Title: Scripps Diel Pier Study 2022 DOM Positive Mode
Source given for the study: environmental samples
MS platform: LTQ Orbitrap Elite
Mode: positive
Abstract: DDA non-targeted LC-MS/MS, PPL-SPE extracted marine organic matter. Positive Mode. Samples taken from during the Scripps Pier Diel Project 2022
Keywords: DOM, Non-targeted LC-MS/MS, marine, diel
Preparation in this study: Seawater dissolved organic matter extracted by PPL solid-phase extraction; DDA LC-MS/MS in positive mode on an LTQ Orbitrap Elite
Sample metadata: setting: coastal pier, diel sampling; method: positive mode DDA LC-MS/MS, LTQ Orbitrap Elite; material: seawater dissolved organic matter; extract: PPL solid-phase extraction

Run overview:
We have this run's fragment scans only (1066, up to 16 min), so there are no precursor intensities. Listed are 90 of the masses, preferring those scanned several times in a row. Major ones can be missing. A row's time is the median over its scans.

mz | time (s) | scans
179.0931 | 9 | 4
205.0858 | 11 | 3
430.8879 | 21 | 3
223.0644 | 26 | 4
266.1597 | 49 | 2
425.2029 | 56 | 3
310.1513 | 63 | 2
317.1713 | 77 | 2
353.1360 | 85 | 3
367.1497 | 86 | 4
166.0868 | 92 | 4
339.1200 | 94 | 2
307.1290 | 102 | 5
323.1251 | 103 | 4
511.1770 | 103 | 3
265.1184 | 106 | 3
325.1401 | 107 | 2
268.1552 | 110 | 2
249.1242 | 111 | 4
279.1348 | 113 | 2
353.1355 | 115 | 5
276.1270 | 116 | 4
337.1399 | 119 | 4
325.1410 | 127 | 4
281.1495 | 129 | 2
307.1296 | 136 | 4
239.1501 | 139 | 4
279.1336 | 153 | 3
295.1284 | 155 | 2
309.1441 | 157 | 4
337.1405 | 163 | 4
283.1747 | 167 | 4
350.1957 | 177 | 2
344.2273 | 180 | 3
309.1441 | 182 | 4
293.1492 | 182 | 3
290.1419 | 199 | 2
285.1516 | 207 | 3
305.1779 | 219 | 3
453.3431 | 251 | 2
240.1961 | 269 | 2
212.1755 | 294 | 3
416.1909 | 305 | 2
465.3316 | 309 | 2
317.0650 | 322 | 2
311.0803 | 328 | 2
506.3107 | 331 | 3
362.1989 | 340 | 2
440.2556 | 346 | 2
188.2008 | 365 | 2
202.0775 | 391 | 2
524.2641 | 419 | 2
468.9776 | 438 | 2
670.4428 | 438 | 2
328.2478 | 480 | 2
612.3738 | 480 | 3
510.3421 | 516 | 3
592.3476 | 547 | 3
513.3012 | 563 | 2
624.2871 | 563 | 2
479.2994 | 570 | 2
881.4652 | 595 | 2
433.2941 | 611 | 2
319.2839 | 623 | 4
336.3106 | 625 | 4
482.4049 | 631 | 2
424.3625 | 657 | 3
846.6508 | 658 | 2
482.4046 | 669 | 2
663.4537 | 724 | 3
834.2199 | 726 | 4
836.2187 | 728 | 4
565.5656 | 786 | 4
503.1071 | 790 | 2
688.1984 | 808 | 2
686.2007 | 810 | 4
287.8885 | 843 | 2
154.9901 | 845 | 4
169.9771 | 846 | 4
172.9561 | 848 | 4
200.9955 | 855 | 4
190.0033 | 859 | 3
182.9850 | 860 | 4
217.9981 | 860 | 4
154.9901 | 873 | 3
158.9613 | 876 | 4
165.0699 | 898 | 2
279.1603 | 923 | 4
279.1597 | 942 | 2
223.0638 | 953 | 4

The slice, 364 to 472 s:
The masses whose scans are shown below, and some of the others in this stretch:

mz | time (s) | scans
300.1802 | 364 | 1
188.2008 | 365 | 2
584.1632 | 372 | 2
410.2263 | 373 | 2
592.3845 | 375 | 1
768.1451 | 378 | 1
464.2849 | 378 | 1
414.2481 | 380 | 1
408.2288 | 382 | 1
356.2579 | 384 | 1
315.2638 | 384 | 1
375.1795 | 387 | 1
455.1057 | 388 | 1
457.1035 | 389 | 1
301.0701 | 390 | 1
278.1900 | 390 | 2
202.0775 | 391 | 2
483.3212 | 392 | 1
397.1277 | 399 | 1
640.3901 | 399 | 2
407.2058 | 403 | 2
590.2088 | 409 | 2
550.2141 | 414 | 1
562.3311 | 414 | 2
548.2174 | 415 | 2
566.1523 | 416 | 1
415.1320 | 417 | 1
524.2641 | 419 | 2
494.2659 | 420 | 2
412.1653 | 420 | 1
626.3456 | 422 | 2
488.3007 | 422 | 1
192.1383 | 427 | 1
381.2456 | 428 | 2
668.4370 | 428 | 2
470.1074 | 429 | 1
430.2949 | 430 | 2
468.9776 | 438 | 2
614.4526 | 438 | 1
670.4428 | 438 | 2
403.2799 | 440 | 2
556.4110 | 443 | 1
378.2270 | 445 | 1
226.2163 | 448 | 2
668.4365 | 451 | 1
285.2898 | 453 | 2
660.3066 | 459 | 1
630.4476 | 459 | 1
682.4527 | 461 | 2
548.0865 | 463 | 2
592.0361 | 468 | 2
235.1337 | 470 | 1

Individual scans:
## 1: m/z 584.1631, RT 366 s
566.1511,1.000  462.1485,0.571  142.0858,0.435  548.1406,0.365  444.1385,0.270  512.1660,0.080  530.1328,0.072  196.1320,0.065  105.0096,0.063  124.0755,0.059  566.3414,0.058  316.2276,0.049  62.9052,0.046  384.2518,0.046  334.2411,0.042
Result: Mass differences fit H2O to 566.1511, 2 H2O to 548.1406. By mass alone: 142.0858 C7H12NO2+, 124.0755 C7H10NO+. Formula: undetermined. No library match.

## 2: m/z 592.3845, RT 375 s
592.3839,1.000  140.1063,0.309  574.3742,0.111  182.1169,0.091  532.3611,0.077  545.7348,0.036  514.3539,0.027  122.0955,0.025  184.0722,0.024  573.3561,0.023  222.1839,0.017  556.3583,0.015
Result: Tentative composition C33H54NO8+. (p = 0.57).
Peak formulas, by exact mass: 122.0955 C8H12N+; 140.1063 C8H14NO+; 182.1169 C10H16NO2+; 222.1839 C14H24NO+; 532.3611 C31H50NO6+ loss of C2H4O2; 592.3839 C33H54NO8+ precursor

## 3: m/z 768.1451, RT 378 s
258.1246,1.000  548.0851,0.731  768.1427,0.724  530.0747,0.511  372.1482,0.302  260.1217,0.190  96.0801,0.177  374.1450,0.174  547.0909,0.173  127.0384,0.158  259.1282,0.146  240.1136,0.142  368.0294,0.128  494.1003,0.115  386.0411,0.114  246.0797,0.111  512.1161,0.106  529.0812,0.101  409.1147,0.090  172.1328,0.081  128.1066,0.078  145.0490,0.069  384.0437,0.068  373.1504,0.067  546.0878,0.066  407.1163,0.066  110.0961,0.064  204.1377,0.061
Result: By mass alone: 172.1328 C9H18NO2+, 145.0490 C6H9O4+, 128.1066 C7H14NO+, 127.0384 C6H7O3+, 110.0961 C7H12N+, 96.0801 C6H10N+. Formula: undetermined. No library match.

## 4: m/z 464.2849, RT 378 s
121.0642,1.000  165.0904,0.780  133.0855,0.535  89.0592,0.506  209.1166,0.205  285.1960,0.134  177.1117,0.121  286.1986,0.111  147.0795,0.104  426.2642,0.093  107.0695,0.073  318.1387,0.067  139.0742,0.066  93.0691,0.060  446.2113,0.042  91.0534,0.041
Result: Tentatively OCCOCCOCCOCCOCCOCCOCCOCCOc1ccccc1 (C22H38O9, [M+NH4]+). (p = 0.65). Class: Phenol ethers.
Peak formulas, by exact mass: 89.0592 C4H9O2+; 91.0534 C7H7+; 93.0691 C7H9+; 107.0695 C4H11O3+; 121.0642 C8H9O+; 133.0855 C6H13O3+; 139.0742 C8H11O2+; 147.0795 C10H11O+; 165.0904 C10H13O2+; 177.1117 C8H17O4+; 209.1166 C12H17O3+
Chance of each structure for C22H38O9 [M+NH4]+: OCCOCCOCCOCCOCCOCCOCCOCCOc1ccccc1, p=65%; none of these, p=35%

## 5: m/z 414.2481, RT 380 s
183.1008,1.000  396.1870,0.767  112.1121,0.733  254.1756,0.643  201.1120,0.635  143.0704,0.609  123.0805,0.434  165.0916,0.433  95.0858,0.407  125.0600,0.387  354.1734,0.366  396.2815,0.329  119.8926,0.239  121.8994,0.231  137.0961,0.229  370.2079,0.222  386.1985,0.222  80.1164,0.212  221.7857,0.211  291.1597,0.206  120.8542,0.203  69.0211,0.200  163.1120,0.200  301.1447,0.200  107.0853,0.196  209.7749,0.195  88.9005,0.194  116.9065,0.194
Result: Tentative composition C21H36NO7+.

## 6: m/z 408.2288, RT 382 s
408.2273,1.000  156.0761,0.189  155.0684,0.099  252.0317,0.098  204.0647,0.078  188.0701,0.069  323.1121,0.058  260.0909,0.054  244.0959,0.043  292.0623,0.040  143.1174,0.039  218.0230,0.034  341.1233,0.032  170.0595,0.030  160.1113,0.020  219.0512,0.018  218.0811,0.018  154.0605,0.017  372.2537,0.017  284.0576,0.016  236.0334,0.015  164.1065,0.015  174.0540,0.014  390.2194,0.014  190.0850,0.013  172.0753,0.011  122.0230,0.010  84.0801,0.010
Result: By mass alone: 164.1065 C10H14NO+, 160.1113 C11H14N+, 156.0761 C6H10N3O2+, 154.0605 C6H8N3O2+, 143.1174 C7H15N2O+, 84.0801 C5H10N+. Formula: undetermined. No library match.

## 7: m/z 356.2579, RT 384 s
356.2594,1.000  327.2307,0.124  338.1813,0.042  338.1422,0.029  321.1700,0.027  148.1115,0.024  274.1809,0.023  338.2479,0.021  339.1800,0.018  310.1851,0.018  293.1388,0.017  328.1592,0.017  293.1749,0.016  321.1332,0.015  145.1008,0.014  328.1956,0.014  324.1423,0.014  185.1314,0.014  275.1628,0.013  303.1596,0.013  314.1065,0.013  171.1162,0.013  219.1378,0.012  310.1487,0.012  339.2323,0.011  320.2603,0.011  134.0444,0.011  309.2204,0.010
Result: By mass alone: 171.1162 C13H15+, 148.1115 C10H14N+, 145.1008 C11H13+. Formula: undetermined. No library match.

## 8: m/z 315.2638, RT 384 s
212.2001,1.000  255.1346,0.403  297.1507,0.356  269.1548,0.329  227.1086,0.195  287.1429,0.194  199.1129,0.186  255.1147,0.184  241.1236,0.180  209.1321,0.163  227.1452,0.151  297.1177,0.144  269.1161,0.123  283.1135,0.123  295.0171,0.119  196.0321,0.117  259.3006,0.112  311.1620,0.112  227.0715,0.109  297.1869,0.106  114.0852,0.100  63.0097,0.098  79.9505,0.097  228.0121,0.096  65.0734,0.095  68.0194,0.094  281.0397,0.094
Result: Tentative composition C17H35N2O3+.

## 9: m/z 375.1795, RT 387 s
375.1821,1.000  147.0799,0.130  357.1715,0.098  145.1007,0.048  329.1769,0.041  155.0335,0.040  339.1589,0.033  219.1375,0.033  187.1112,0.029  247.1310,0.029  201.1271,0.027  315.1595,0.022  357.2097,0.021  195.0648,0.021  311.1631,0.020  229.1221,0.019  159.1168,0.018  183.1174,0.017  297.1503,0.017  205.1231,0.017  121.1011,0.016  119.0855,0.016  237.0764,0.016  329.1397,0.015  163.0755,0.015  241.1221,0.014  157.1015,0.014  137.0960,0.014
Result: Mass differences fit CH2O2 + H2O to 311.1631, C6H10O4 to 229.1221. By mass alone: 159.1168 C12H15+, 155.0335 C7H7O4+, 145.1007 C11H13+, 137.0960 C9H13O+, 121.1011 C9H13+, 119.0855 C9H11+. Formula: undetermined. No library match.

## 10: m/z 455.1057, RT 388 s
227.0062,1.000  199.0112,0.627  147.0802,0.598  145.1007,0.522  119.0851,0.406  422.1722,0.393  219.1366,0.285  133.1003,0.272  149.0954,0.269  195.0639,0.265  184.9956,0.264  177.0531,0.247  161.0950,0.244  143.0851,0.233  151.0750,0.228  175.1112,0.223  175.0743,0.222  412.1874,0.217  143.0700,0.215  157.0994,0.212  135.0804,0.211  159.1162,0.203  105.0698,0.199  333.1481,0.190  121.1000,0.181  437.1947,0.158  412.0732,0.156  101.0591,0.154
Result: Formula candidates: C15H24N2O12P+ 0.60; C20H20N2NaO9+ 0.27. If right, neutral C15H23N2O12P, [M+H]+. If C15H24N2O12P+: assigned ions: 227.0062 C4H8N2O7P+, 219.1366 C14H19O2+, 199.0112 C3H8N2O6P+, 195.0639 C10H11O4+, 184.9956 C2H6N2O6P+, 177.0531 C10H9O3+, 175.1112 C12H15O+, 175.0743 C11H11O2+, 161.0950 C11H13O+, 159.1162 C12H15+, 151.0750 C9H11O2+, 149.0954 C10H13O+, 147.0802 C10H11O+, 145.1007 C11H13+, 143.0851 C11H11+, 143.0700 C7H11O3+, 135.0804 C9H11O+, 133.1003 C10H13+, 121.1000 C9H13+, 119.0851 C9H11+, 105.0698 C8H9+, 101.0591 C5H9O2+. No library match.

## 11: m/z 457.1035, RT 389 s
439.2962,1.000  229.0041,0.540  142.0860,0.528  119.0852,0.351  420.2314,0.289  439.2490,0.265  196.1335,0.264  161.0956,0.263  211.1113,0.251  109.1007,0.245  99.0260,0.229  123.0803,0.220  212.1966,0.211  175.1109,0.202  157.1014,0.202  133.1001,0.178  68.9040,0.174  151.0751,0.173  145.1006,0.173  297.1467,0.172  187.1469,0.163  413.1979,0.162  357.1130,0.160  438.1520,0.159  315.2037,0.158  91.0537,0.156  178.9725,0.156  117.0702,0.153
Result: By mass alone: 151.0751 C9H11O2+, 145.1006 C11H13+, 142.0860 C7H12NO2+, 133.1001 C10H13+, 123.0803 C8H11O+, 119.0852 C9H11+, 109.1007 C8H13+, 91.0537 C7H7+. Commonly read as 91.0537 (benzyl or tropylium), though other structures fit. Formula: undetermined. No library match.

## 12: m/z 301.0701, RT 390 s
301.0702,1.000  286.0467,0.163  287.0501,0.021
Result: Composition C16H13O6+; not identified further. (p = 1.00). Class: Flavonoids.
Peak formulas, by exact mass: 286.0467 C15H10O6+•; 301.0702 C16H13O6+ precursor

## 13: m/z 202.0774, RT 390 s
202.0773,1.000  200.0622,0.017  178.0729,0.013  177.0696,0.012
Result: Reads as calcium adduct ion (CaC10H14N2+). (p = 0.77)

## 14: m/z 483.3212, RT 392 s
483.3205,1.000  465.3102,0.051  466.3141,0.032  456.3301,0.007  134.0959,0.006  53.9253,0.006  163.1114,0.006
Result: Tentative composition C29H43N2O4+. (p = 0.61).
Peak formulas, by exact mass: 134.0959 C9H12N+; 163.1114 C11H15O+; 465.3102 C29H41N2O3+ loss of H2O; 483.3205 C29H43N2O4+ precursor

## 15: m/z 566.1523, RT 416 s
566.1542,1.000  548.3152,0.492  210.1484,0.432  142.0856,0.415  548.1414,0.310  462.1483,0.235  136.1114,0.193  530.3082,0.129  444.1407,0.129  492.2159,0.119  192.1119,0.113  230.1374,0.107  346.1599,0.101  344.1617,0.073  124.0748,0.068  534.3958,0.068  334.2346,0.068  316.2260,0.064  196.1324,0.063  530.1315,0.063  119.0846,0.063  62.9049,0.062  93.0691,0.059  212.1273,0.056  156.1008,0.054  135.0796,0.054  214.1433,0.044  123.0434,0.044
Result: Mass differences fit H2O to 548.1414. By mass alone: 142.0856 C7H12NO2+, 136.1114 C9H14N+, 135.0796 C9H11O+, 123.0434 C7H7O2+, 119.0846 C9H11+, 93.0691 C7H9+. Formula: undetermined. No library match.

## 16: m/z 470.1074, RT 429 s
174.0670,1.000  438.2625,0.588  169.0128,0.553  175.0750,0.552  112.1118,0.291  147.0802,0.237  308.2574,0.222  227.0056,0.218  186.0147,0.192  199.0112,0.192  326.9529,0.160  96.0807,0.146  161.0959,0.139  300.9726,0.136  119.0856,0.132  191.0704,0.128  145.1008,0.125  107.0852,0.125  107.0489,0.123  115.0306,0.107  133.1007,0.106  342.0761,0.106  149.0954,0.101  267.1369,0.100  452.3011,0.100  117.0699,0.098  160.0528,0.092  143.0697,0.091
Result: By mass alone: 149.0954 C10H13O+, 145.1008 C11H13+, 143.0697 C7H11O3+, 133.1007 C10H13+, 119.0856 C9H11+, 117.0699 C9H9+, 112.1118 C7H14N+, 107.0852 C8H11+, 107.0489 C7H7O+, 96.0807 C6H10N+. Formula: undetermined. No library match.

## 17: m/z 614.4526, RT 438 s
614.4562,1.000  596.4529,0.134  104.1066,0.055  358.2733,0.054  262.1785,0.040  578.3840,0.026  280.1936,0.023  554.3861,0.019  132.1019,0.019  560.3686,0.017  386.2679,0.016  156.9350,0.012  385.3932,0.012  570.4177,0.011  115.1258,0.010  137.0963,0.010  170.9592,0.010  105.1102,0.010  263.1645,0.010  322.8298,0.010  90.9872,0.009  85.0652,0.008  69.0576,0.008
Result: By mass alone: 132.1019 C6H14NO2+, 104.1066 C5H14NO+. Commonly read as 104.1066 (choline), though other structures fit. Formula: undetermined. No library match.

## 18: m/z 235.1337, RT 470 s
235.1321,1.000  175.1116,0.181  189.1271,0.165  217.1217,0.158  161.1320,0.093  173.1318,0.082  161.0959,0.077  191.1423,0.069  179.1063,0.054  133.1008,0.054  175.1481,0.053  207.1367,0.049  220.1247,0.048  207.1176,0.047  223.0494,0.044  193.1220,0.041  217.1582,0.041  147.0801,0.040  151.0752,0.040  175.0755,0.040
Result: Composition C14H19O3+; not identified further. (p = 0.92).
Peak formulas, by exact mass: 133.1008 C10H13+; 147.0801 C10H11O+ loss of C4H8O2; 151.0752 C9H11O2+ loss of C5H8O; 161.0959 C11H13O+ loss of C3H6O2; 161.1320 C12H17+ loss of C2H2O3; 173.1318 C13H17+ loss of CH2O3; 175.0755 C11H11O2+ loss of C3H8O; 175.1116 C12H15O+ loss of C2H4O2; 179.1063 C11H15O2+ loss of C3H4O; 189.1271 C13H17O+ loss of CH2O2; 191.1423 C13H19O+ loss of CO2; 193.1220 C12H17O2+ loss of C2H2O; 207.1367 C13H19O2+ loss of CO; 217.1217 C14H17O2+ loss of H2O; 235.1321 C14H19O3+ precursor

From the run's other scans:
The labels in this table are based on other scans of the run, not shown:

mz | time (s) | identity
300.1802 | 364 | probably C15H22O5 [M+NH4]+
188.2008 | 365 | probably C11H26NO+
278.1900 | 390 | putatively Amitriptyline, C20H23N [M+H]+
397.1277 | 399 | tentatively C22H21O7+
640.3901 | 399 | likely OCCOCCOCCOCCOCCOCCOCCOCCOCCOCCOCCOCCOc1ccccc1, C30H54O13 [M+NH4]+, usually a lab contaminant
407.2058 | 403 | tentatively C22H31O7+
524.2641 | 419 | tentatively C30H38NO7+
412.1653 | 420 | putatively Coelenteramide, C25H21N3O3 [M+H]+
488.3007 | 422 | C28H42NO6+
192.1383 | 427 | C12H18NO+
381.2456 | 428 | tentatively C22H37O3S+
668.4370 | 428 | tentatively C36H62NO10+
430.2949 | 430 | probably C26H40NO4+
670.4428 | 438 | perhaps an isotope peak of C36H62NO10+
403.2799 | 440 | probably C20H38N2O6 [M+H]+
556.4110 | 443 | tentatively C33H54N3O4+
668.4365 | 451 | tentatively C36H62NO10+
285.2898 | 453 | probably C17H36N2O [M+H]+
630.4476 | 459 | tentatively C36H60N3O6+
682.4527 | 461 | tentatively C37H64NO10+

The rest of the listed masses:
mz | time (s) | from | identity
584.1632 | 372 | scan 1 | no label
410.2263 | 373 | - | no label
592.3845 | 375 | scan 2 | tentatively C33H54NO8+
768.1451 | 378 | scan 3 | no label
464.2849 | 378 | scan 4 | tentatively OCCOCCOCCOCCOCCOCCOCCOCCOc1ccccc1, C22H38O9 [M+NH4]+, usually a lab contaminant
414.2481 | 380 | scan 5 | tentatively C21H36NO7+
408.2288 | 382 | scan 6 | no label
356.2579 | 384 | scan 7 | no label
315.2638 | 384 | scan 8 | tentatively C17H35N2O3+
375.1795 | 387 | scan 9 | no label
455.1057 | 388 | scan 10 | no label
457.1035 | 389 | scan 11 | no label
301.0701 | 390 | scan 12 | C16H13O6+
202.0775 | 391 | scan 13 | probably a calcium adduct ion
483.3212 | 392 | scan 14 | tentatively C29H43N2O4+
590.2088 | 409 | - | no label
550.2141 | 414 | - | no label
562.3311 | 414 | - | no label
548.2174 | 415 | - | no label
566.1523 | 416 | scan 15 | no label
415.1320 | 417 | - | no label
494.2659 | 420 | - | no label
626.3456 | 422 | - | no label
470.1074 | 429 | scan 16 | no label
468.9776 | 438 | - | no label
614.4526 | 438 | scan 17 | no label
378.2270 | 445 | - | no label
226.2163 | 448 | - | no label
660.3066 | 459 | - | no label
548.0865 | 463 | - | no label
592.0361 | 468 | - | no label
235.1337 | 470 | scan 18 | C14H19O3+